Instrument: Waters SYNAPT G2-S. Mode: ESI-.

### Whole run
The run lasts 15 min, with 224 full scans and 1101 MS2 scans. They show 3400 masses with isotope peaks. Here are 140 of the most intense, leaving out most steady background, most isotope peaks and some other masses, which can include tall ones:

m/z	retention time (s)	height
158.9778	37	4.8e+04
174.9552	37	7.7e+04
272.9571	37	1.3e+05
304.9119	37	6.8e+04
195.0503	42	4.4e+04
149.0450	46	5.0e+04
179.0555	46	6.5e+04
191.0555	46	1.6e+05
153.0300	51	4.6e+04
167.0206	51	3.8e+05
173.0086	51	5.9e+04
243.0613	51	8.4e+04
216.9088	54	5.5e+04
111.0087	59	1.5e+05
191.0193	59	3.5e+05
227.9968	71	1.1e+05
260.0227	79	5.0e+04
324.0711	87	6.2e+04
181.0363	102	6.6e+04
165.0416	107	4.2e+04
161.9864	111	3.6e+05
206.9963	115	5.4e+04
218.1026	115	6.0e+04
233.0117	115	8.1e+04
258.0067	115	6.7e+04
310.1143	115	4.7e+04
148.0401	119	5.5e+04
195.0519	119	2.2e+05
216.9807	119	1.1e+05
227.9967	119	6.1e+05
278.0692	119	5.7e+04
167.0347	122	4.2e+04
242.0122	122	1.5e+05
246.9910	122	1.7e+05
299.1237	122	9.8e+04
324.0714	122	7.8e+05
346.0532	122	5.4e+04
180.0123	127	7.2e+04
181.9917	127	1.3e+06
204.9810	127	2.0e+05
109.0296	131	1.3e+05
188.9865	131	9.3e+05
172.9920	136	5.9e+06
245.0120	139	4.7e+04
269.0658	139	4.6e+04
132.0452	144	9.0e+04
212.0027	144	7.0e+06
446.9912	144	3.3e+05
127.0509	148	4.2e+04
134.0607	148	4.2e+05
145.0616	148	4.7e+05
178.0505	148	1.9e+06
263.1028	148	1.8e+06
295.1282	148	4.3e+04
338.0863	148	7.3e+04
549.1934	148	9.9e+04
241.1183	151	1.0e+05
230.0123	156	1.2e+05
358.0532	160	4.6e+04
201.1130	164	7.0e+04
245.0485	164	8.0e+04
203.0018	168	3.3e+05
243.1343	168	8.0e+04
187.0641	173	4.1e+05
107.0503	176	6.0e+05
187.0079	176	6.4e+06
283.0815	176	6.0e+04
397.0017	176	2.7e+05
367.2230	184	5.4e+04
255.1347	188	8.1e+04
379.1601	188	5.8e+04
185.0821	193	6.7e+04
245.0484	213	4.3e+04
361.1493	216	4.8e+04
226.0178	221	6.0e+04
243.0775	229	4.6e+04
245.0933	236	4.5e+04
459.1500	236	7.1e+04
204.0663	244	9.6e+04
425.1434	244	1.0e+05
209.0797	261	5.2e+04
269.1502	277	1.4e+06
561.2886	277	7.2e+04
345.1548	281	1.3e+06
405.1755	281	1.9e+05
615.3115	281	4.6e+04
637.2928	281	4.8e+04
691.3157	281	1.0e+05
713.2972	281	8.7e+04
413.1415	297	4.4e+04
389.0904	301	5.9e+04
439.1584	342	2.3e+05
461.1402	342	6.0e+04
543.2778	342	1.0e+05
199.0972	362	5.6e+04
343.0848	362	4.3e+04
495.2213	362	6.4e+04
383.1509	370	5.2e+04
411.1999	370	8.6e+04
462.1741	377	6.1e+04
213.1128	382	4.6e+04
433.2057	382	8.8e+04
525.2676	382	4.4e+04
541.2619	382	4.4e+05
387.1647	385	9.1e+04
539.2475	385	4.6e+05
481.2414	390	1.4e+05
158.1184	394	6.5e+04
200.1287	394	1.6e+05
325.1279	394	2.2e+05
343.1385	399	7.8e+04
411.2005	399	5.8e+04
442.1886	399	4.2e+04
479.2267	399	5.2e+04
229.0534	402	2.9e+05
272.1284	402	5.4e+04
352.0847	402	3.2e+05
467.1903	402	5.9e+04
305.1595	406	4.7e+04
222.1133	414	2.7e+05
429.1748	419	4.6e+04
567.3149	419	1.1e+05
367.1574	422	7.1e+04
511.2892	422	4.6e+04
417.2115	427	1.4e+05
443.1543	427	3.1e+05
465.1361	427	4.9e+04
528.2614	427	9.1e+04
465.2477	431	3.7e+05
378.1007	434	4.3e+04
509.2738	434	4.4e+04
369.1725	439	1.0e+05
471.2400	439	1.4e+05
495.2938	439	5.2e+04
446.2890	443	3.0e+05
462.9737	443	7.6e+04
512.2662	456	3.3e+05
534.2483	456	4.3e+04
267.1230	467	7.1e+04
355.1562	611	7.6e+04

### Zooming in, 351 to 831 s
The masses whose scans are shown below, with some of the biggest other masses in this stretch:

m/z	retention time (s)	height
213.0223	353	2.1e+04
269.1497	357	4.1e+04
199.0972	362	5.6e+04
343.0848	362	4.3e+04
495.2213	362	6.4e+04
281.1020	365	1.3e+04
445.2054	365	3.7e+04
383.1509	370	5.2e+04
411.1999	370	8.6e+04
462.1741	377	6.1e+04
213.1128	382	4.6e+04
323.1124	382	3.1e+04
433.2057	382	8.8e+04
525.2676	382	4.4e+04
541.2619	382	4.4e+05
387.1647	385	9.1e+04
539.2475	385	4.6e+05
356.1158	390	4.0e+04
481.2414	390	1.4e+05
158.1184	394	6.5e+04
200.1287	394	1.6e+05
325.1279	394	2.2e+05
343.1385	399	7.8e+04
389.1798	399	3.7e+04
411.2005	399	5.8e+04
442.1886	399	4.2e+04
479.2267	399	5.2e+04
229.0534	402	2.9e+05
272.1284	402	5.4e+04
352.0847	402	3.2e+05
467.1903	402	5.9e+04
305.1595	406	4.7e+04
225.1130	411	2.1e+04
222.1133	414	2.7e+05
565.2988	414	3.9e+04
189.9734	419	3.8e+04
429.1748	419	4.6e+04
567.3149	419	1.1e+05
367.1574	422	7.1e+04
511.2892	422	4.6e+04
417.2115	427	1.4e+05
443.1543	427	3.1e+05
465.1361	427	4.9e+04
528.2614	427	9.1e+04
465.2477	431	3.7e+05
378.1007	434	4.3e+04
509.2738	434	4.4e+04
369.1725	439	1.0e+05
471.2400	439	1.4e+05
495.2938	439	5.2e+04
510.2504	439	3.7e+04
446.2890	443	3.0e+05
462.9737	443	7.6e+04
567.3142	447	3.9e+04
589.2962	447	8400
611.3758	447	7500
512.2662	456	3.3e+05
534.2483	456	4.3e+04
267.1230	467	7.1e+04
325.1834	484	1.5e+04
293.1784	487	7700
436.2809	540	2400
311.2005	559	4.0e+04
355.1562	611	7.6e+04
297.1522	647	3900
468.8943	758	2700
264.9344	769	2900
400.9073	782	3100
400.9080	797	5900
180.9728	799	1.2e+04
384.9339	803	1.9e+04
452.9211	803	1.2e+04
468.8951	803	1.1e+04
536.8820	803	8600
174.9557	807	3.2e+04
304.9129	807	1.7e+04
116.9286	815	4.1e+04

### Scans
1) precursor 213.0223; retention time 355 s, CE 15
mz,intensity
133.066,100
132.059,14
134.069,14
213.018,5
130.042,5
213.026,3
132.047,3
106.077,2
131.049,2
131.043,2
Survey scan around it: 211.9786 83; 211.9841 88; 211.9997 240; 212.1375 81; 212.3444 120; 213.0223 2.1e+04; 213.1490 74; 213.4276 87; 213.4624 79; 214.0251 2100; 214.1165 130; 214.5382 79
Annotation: Likely formula C9H10O4S ([M-H]-, ion C9H9O4S-).
Annotated peaks: m/z 133.066 C9H9O-
Possible structures for C9H10O4S [M-H]- (probability): (4-prop-1-enylphenyl) hydrogen sulfate, CC=Cc1ccc(OS(=O)(=O)O)cc1 (in silico) 0.07; (3-prop-2-enylphenyl) hydrogen sulfate, C=CCc1cccc(OS(=O)(=O)O)c1 0.04; other 0.89

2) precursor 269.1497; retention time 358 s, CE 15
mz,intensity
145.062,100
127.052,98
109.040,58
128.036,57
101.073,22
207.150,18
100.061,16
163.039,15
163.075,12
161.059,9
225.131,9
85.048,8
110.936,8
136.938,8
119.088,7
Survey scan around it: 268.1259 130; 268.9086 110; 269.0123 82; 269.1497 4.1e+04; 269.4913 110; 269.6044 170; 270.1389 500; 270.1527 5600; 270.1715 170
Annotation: Likely formula C13H22N2O4 ([M-H]-, ion C13H21N2O4-). Class: Carboxylic acids and derivatives.
Annotated peaks: m/z 101.073 C4H9N2O-; m/z 109.040 C5H5N2O-; m/z 119.088 C9H11-; m/z 127.052 C5H7N2O2-; m/z 128.036 C5H6NO3-; m/z 145.062 C5H9N2O3-; m/z 207.150 C12H19N2O-

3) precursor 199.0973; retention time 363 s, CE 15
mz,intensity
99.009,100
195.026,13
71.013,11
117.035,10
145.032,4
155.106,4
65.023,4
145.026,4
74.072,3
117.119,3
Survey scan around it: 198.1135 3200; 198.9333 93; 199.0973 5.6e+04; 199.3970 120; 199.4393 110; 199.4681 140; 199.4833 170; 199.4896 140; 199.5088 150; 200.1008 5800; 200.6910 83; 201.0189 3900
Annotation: Likely formula C10H16O4 ([M-H]-, ion C10H15O4-).
Annotated peaks: m/z 71.013 C3H3O2-; m/z 99.009 C4H3O3-; m/z 117.035 C8H5O-

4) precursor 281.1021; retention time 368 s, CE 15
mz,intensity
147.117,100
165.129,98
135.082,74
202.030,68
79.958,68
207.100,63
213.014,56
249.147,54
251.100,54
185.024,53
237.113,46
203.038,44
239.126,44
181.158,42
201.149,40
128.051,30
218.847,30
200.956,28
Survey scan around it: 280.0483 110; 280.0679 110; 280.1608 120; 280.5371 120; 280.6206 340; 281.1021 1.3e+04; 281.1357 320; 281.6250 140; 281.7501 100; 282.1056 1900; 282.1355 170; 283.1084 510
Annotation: Appears at about the same time as scan 3, and together they fit one molecule, C10H16O4, as [M-H]- there and [M-H+CH3COONa]- here. Going by this scan only: Candidate ion formulas, none certain: C14H17O6-, score 0.42. Precursor loses CO2 to 237.113.

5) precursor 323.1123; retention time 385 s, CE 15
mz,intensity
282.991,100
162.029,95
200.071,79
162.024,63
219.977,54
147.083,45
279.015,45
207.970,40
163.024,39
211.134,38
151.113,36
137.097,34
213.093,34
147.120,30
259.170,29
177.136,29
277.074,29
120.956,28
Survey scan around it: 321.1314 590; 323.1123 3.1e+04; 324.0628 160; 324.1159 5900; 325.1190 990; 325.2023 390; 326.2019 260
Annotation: Best ion formula, uncertain: C16H19O7-. This ion alone may not settle the call. Much of the strong signal is not assigned to this ion.

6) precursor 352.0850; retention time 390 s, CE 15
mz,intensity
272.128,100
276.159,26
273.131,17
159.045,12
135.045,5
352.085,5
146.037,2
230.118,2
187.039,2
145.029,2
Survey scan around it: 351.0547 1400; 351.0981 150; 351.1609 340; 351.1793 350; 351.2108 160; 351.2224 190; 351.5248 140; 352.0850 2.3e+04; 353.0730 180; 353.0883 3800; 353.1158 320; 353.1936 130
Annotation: Likely formula C16H19NO6S ([M-H]-, ion C16H18NO6S-).
Annotated peaks: m/z 135.045 C8H7O2-; m/z 159.045 C10H7O2-; m/z 272.128 C16H18NO3-; m/z 352.085 C16H18NO6S- (precursor)

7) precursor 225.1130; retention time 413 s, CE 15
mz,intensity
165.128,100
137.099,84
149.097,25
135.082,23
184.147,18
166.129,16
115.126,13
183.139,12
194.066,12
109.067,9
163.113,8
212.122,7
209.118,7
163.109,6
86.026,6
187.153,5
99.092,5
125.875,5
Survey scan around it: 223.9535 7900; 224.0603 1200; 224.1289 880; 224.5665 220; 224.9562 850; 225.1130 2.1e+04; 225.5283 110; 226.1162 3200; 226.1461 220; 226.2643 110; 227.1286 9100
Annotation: The ion is C12H17O4-.
Annotated peaks: m/z 109.067 C7H9O-; m/z 135.082 C9H11O-; m/z 137.099 C9H13O-; m/z 149.097 C10H13O-; m/z 163.113 C11H15O-

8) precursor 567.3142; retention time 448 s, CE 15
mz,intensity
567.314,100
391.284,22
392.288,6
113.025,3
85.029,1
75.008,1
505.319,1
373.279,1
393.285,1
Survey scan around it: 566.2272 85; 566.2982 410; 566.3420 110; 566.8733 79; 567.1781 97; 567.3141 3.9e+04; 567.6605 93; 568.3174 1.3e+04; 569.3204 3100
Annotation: [M-H]- of C30H48O10; a weak lead is deoxycholic acid 3-glucuronide, CC(CCC(=O)O)C1CCC2C3CCC4CC(OC5OC(C(=O)O)C(O)C(O)C5O)CCC4(C)C3CC(O)C12C or something close to it.
Annotated peaks: m/z 85.029 C4H5O2-; m/z 113.025 C5H5O3-; m/z 391.284 C24H39O4-; m/z 567.314 C30H47O10- (precursor)
Possible structures for C30H48O10 [M-H]- (probability): deoxycholic acid 3-glucuronide, CC(CCC(=O)O)C1CCC2C3CCC4CC(OC5OC(C(=O)O)C(O)C(O)C5O)CCC4(C)C3CC(O)C12C 0.47; hyodeoxycholate 6-O-(beta-glucuronate), CC(CCC(=O)O)C1CCC2C3CC(OC4OC(C(=O)O)C(O)C(O)C4O)C4CC(O)CCC4(C)C3CCC12C 0.06; other 0.47

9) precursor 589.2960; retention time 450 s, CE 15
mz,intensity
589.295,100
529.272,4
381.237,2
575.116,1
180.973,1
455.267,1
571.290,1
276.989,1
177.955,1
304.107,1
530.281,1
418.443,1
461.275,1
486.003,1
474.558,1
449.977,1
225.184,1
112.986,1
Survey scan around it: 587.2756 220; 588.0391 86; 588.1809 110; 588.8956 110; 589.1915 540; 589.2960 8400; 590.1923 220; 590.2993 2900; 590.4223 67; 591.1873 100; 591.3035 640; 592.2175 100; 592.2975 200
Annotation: Comes out with scan 8, and together they fit one molecule, C30H48O10, as [M-H]- there and [M+Na-2H]- here. That would make the ion C30H46NaO10-.

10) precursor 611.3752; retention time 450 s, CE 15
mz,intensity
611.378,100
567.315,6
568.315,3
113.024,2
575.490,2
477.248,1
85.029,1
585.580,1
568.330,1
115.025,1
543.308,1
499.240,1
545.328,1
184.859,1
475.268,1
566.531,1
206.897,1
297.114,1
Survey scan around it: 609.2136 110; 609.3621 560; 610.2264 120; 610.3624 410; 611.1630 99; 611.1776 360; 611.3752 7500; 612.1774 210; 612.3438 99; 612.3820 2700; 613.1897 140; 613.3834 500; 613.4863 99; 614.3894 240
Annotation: Not annotated.

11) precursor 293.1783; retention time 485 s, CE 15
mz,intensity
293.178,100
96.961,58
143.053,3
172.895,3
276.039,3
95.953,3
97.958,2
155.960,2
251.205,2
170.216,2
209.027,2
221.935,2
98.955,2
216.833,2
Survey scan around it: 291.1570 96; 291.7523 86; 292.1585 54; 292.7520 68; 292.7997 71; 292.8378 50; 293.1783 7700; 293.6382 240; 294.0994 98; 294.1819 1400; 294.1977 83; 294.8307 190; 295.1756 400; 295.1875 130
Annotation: Likely formula C14H30O4S ([M-H]-, ion C14H29O4S-).
Annotated peaks: m/z 96.961 HO4S-; m/z 143.053 C7H11OS-; m/z 293.178 C14H29O4S- (precursor)
Possible structures for C14H30O4S [M-H]- (probability): Myristyl sulfate, CCCCCCCCCCCCCCOS(=O)(=O)O 0.09; sodium-tetradecyl-sulfate, CCCCC(CC)CCC(CC(C)C)OS(=O)(=O)O 0.06; other 0.85

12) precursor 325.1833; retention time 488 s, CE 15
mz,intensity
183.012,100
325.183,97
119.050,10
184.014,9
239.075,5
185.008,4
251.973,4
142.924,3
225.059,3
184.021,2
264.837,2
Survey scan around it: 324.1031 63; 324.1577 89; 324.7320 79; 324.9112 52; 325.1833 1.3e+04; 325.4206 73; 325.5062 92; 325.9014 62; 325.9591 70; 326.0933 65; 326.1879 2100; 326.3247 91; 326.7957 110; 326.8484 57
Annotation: Likely formula C18H30O3S ([M-H]-, ion C18H29O3S-). Class: Benzene and substituted derivatives.
Annotated peaks: m/z 119.050 C8H7O-; m/z 183.012 C8H7O3S-; m/z 239.075 C12H15O3S-; m/z 325.183 C18H29O3S- (precursor)
Possible structures for C18H30O3S [M-H]- (probability): 4-dodecan-6-ylbenzenesulfonic acid, CCCCCCC(CCCCC)c1ccc(S(=O)(=O)O)cc1 0.24; 4-dodecan-3-ylbenzenesulfonic acid, CCCCCCCCCC(CC)c1ccc(S(=O)(=O)O)cc1 0.13; 4-dodecan-5-ylbenzenesulfonic acid, CCCCCCCC(CCCC)c1ccc(S(=O)(=O)O)cc1 0.11; Dodecylbenzenesulfonic acid, CCCCCCCCCCCCc1ccc(S(=O)(=O)O)cc1 0.05; 4-dodecan-4-ylbenzenesulfonic acid, CCCCCCCCC(CCC)c1ccc(S(=O)(=O)O)cc1 0.04; other 0.43

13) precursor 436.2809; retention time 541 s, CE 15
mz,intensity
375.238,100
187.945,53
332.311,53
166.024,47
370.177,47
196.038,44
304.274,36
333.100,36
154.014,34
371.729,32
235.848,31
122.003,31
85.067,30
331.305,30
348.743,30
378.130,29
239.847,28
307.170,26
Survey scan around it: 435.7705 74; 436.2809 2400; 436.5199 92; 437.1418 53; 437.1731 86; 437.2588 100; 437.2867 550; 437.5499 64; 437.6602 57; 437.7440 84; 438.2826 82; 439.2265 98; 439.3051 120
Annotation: The ion is C21H43NO6P-. A better scan would help confirm this. Much of the strong signal is not assigned to this ion.

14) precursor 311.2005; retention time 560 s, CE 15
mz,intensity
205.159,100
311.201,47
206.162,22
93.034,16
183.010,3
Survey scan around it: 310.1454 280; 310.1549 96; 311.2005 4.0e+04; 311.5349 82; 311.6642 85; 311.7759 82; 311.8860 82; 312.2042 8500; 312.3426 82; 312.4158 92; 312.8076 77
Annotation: Likely formula C21H28O2 ([M-H]-, ion C21H27O2-). Class: Benzene and substituted derivatives.
Annotated peaks: m/z 93.034 C6H5O-; m/z 205.159 C14H21O-
Possible structures for C21H28O2 [M-H]- (probability): CC(C)(C)c1cc(Cc2ccccc2O)c(O)c(C(C)(C)C)c1 (in silico) 0.14; 2,6-ditert-butyl-4-[(2-hydroxyphenyl)methyl]phenol, CC(C)(C)c1cc(Cc2ccccc2O)cc(C(C)(C)C)c1O 0.09; other 0.77

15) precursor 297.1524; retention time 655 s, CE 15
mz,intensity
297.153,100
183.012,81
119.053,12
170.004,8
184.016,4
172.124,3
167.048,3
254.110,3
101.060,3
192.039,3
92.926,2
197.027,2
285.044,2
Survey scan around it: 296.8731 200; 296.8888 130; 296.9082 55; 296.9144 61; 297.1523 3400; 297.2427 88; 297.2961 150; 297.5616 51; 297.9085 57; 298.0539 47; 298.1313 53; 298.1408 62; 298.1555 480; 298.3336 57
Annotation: Likely formula C16H26O3S ([M-H]-, ion C16H25O3S-). Class: Benzene and substituted derivatives.
Annotated peaks: m/z 119.053 C5H11OS-; m/z 183.012 C8H7O3S-; m/z 297.153 C16H25O3S- (precursor)
Possible structures for C16H26O3S [M-H]- (probability): 4-decan-3-ylbenzenesulfonic acid, CCCCCCCC(CC)c1ccc(S(=O)(=O)O)cc1 0.18; 4-decan-2-ylbenzenesulfonic acid, CCCCCCCCC(C)c1ccc(S(=O)(=O)O)cc1 0.07; 4-decylbenzenesulfonic acid, CCCCCCCCCCc1ccc(S(=O)(=O)O)cc1 0.05; 4-decan-5-ylbenzenesulfonic acid, CCCCCC(CCCC)c1ccc(S(=O)(=O)O)cc1 0.04; C10-LAS, CCCCCCC(CCC)c1ccc(S(=O)(=O)O)cc1 0.04; other 0.62

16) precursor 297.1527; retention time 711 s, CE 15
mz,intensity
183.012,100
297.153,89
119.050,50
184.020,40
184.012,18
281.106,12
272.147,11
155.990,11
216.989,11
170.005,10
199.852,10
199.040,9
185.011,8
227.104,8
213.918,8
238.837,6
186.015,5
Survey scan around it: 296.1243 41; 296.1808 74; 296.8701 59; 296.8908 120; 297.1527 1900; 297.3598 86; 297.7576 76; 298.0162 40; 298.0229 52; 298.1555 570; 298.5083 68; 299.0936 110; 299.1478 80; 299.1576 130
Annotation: Likely formula C16H26O3S ([M-H]-, ion C16H25O3S-).
Annotated peaks: m/z 119.050 C8H7O-; m/z 183.012 C8H7O3S-; m/z 297.153 C16H25O3S- (precursor)
Possible structures for C16H26O3S [M-H]- (probability): 4-decan-5-ylbenzenesulfonic acid, CCCCCC(CCCC)c1ccc(S(=O)(=O)O)cc1 0.13; 4-decan-3-ylbenzenesulfonic acid, CCCCCCCC(CC)c1ccc(S(=O)(=O)O)cc1 0.04; C10-LAS, CCCCCCC(CCC)c1ccc(S(=O)(=O)O)cc1 0.04; other 0.79

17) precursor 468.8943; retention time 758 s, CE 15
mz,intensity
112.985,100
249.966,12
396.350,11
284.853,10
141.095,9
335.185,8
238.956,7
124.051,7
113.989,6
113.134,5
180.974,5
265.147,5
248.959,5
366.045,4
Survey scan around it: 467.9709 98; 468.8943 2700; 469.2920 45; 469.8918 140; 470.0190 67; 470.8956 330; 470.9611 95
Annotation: Reads as inorganic or metal-containing ion. A better scan would help confirm this.

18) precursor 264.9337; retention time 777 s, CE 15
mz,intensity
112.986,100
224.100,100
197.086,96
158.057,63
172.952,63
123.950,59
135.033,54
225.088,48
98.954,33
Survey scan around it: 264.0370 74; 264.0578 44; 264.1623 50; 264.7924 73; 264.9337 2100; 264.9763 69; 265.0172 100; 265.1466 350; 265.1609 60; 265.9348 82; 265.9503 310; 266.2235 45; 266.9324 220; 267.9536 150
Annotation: Reads as inorganic or metal-containing ion. A better scan would help confirm this.

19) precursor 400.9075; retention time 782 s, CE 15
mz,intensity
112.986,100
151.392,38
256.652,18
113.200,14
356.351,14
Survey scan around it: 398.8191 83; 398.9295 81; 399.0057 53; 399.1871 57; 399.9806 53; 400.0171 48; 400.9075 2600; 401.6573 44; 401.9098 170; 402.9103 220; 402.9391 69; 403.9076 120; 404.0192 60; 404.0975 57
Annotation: Reads as salt cluster ion (C6O6F9NaK-). A better scan would help confirm this.

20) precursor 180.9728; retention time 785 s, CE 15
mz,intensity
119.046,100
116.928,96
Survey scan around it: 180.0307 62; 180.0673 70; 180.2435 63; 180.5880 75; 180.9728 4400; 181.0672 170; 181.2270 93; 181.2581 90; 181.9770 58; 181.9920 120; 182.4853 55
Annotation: Reads as inorganic or metal-containing ion. A better scan would help confirm this.

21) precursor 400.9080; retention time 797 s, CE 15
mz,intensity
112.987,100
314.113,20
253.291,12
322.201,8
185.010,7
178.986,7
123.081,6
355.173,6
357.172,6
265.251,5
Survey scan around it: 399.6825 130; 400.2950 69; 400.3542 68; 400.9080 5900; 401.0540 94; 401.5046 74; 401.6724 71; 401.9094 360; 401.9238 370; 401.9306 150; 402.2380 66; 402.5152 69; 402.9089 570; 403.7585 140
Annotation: Reads as inorganic or metal-containing ion. A better scan would help confirm this.

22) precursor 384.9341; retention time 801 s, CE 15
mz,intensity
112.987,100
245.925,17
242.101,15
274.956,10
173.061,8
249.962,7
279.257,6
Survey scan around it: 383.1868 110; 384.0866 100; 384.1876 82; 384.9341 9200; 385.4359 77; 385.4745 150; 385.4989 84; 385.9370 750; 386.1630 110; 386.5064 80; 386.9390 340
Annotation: Reads as inorganic or metal-containing ion. A better scan would help confirm this.

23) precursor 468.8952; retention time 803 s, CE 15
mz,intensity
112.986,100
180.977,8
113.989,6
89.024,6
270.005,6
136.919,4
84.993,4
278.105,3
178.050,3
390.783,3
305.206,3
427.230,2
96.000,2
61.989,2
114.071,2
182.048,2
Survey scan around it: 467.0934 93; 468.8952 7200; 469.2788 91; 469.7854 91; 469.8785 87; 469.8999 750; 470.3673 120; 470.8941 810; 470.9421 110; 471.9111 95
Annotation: Reads as inorganic or metal-containing ion.

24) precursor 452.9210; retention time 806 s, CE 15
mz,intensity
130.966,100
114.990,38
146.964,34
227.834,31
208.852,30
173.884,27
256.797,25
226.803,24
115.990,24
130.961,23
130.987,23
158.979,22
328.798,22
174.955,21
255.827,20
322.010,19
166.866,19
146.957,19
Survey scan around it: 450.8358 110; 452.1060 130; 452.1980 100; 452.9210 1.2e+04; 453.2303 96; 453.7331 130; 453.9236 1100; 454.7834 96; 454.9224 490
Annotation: Reads as salt cluster ion (C7H7O14Na6-). A better scan would help confirm this.

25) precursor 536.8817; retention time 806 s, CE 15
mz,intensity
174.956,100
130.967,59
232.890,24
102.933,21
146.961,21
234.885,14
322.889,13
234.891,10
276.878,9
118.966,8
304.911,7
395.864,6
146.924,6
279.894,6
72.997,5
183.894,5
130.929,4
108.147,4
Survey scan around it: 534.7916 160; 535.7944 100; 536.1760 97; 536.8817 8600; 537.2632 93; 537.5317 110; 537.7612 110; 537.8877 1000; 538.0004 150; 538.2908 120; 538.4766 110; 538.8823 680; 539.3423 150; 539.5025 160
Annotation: Reads as inorganic or metal-containing ion. A better scan would help confirm this.

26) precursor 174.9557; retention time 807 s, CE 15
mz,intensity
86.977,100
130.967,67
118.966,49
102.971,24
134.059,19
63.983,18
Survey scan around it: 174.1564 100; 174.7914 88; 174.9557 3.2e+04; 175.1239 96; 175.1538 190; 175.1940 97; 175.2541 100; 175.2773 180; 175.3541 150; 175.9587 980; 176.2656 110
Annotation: Reads as calcium adduct ion (CaC4H2NO3Na-).

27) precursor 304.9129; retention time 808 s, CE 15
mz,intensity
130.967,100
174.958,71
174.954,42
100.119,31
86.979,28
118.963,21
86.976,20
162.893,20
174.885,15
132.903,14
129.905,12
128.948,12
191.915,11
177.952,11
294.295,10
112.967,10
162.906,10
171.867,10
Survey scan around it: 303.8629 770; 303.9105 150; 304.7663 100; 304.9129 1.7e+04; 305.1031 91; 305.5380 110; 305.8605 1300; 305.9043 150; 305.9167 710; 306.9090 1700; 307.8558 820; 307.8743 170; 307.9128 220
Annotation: Reads as inorganic or metal-containing ion. A better scan would help confirm this.

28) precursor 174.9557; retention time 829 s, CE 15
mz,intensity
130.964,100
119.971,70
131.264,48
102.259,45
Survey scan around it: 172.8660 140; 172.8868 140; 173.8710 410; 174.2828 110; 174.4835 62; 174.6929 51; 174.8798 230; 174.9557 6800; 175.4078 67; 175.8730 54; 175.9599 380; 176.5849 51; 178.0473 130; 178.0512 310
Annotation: Reads as inorganic or metal-containing ion. A better scan would help confirm this.

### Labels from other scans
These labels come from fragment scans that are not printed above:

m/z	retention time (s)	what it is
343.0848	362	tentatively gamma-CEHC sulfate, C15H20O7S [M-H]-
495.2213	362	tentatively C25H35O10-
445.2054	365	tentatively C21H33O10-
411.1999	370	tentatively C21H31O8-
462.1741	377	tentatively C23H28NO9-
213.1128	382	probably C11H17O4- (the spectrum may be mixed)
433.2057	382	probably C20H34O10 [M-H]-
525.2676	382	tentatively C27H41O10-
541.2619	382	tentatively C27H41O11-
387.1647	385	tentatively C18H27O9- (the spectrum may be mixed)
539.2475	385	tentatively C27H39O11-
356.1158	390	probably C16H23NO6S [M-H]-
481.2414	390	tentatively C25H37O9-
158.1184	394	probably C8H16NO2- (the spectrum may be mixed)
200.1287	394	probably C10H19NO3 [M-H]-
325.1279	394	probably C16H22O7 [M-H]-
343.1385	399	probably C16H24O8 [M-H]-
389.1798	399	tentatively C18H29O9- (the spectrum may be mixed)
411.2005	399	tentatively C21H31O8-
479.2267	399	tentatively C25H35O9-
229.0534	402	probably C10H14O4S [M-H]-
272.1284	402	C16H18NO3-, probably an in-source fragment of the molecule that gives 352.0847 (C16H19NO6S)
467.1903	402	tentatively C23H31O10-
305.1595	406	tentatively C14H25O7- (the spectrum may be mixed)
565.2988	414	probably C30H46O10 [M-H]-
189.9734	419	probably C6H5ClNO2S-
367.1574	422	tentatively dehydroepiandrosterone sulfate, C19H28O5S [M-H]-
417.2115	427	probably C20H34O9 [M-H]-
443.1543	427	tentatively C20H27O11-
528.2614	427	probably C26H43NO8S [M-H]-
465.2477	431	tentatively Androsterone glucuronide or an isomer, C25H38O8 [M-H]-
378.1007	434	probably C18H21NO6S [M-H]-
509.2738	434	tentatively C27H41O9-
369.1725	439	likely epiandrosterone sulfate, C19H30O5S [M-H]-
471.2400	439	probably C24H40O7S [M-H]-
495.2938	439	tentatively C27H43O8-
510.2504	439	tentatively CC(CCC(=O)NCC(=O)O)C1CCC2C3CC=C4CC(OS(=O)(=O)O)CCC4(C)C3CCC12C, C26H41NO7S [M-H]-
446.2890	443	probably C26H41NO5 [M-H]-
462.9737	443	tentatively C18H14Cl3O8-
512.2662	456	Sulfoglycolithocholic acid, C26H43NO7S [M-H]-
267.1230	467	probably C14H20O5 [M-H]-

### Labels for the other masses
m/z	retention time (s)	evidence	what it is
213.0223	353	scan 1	probably C9H10O4S [M-H]-
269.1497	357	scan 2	probably C13H22N2O4 [M-H]-
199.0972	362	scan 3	probably C10H16O4 [M-H]-
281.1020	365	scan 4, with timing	probably [M-H+CH3COONa]- of the molecule that gives 199.0972 (C10H16O4)
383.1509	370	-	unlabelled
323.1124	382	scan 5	tentatively C16H19O7- (the spectrum may be mixed)
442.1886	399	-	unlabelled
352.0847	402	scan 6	probably C16H19NO6S [M-H]-
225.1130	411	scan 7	C12H17O4-
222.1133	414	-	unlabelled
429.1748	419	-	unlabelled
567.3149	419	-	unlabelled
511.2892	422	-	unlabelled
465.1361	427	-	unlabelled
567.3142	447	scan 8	tentatively deoxycholic acid 3-glucuronide or an isomer, C30H48O10 [M-H]-
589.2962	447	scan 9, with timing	probably [M+Na-2H]- of the molecule that gives 567.3142 (tentatively deoxycholic acid 3-glucuronide or an isomer)
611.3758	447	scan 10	unlabelled
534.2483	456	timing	probably [M+Na-2H]- of the molecule that gives 512.2662 (Sulfoglycolithocholic acid)
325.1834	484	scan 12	probably C18H30O3S [M-H]-
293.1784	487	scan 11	probably C14H30O4S [M-H]-
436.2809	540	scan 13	probably C21H43NO6P- (the spectrum may be mixed)
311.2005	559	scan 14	probably C21H28O2 [M-H]-
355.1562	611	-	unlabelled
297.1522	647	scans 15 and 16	probably C16H26O3S [M-H]-
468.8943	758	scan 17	probably an inorganic or metal-containing ion
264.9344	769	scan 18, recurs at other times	probably an inorganic or metal-containing ion (perhaps background, or a peak's tail)
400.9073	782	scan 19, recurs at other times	probably a salt cluster ion (perhaps background, or a peak's tail)
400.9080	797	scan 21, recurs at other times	probably an inorganic or metal-containing ion (perhaps background, or a peak's tail)
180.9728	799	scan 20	probably an inorganic or metal-containing ion
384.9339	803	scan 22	probably an inorganic or metal-containing ion
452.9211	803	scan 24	probably a salt cluster ion
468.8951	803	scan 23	probably an inorganic or metal-containing ion
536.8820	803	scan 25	probably an inorganic or metal-containing ion
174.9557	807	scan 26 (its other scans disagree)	probably a calcium adduct ion
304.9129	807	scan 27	probably an inorganic or metal-containing ion
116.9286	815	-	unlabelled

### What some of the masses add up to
- At 362 s, 2 masses probably come from one molecule, C10H16O4: 199.0972 [M-H]- and 281.1020 [M-H+CH3COONa]-.
- At 402 s, 2 masses probably come from one molecule, C16H19NO6S: 352.0847 [M-H]- and 272.1284 fragment.
- At 447 s, 2 masses probably come from one molecule, tentatively deoxycholic acid 3-glucuronide or an isomer (C30H48O10): 567.3142 [M-H]- and 589.2962 [M+Na-2H]-.
- At 456 s, 2 masses probably come from one molecule, Sulfoglycolithocholic acid (C26H43NO7S): 512.2662 [M-H]- and 534.2483 [M+Na-2H]-.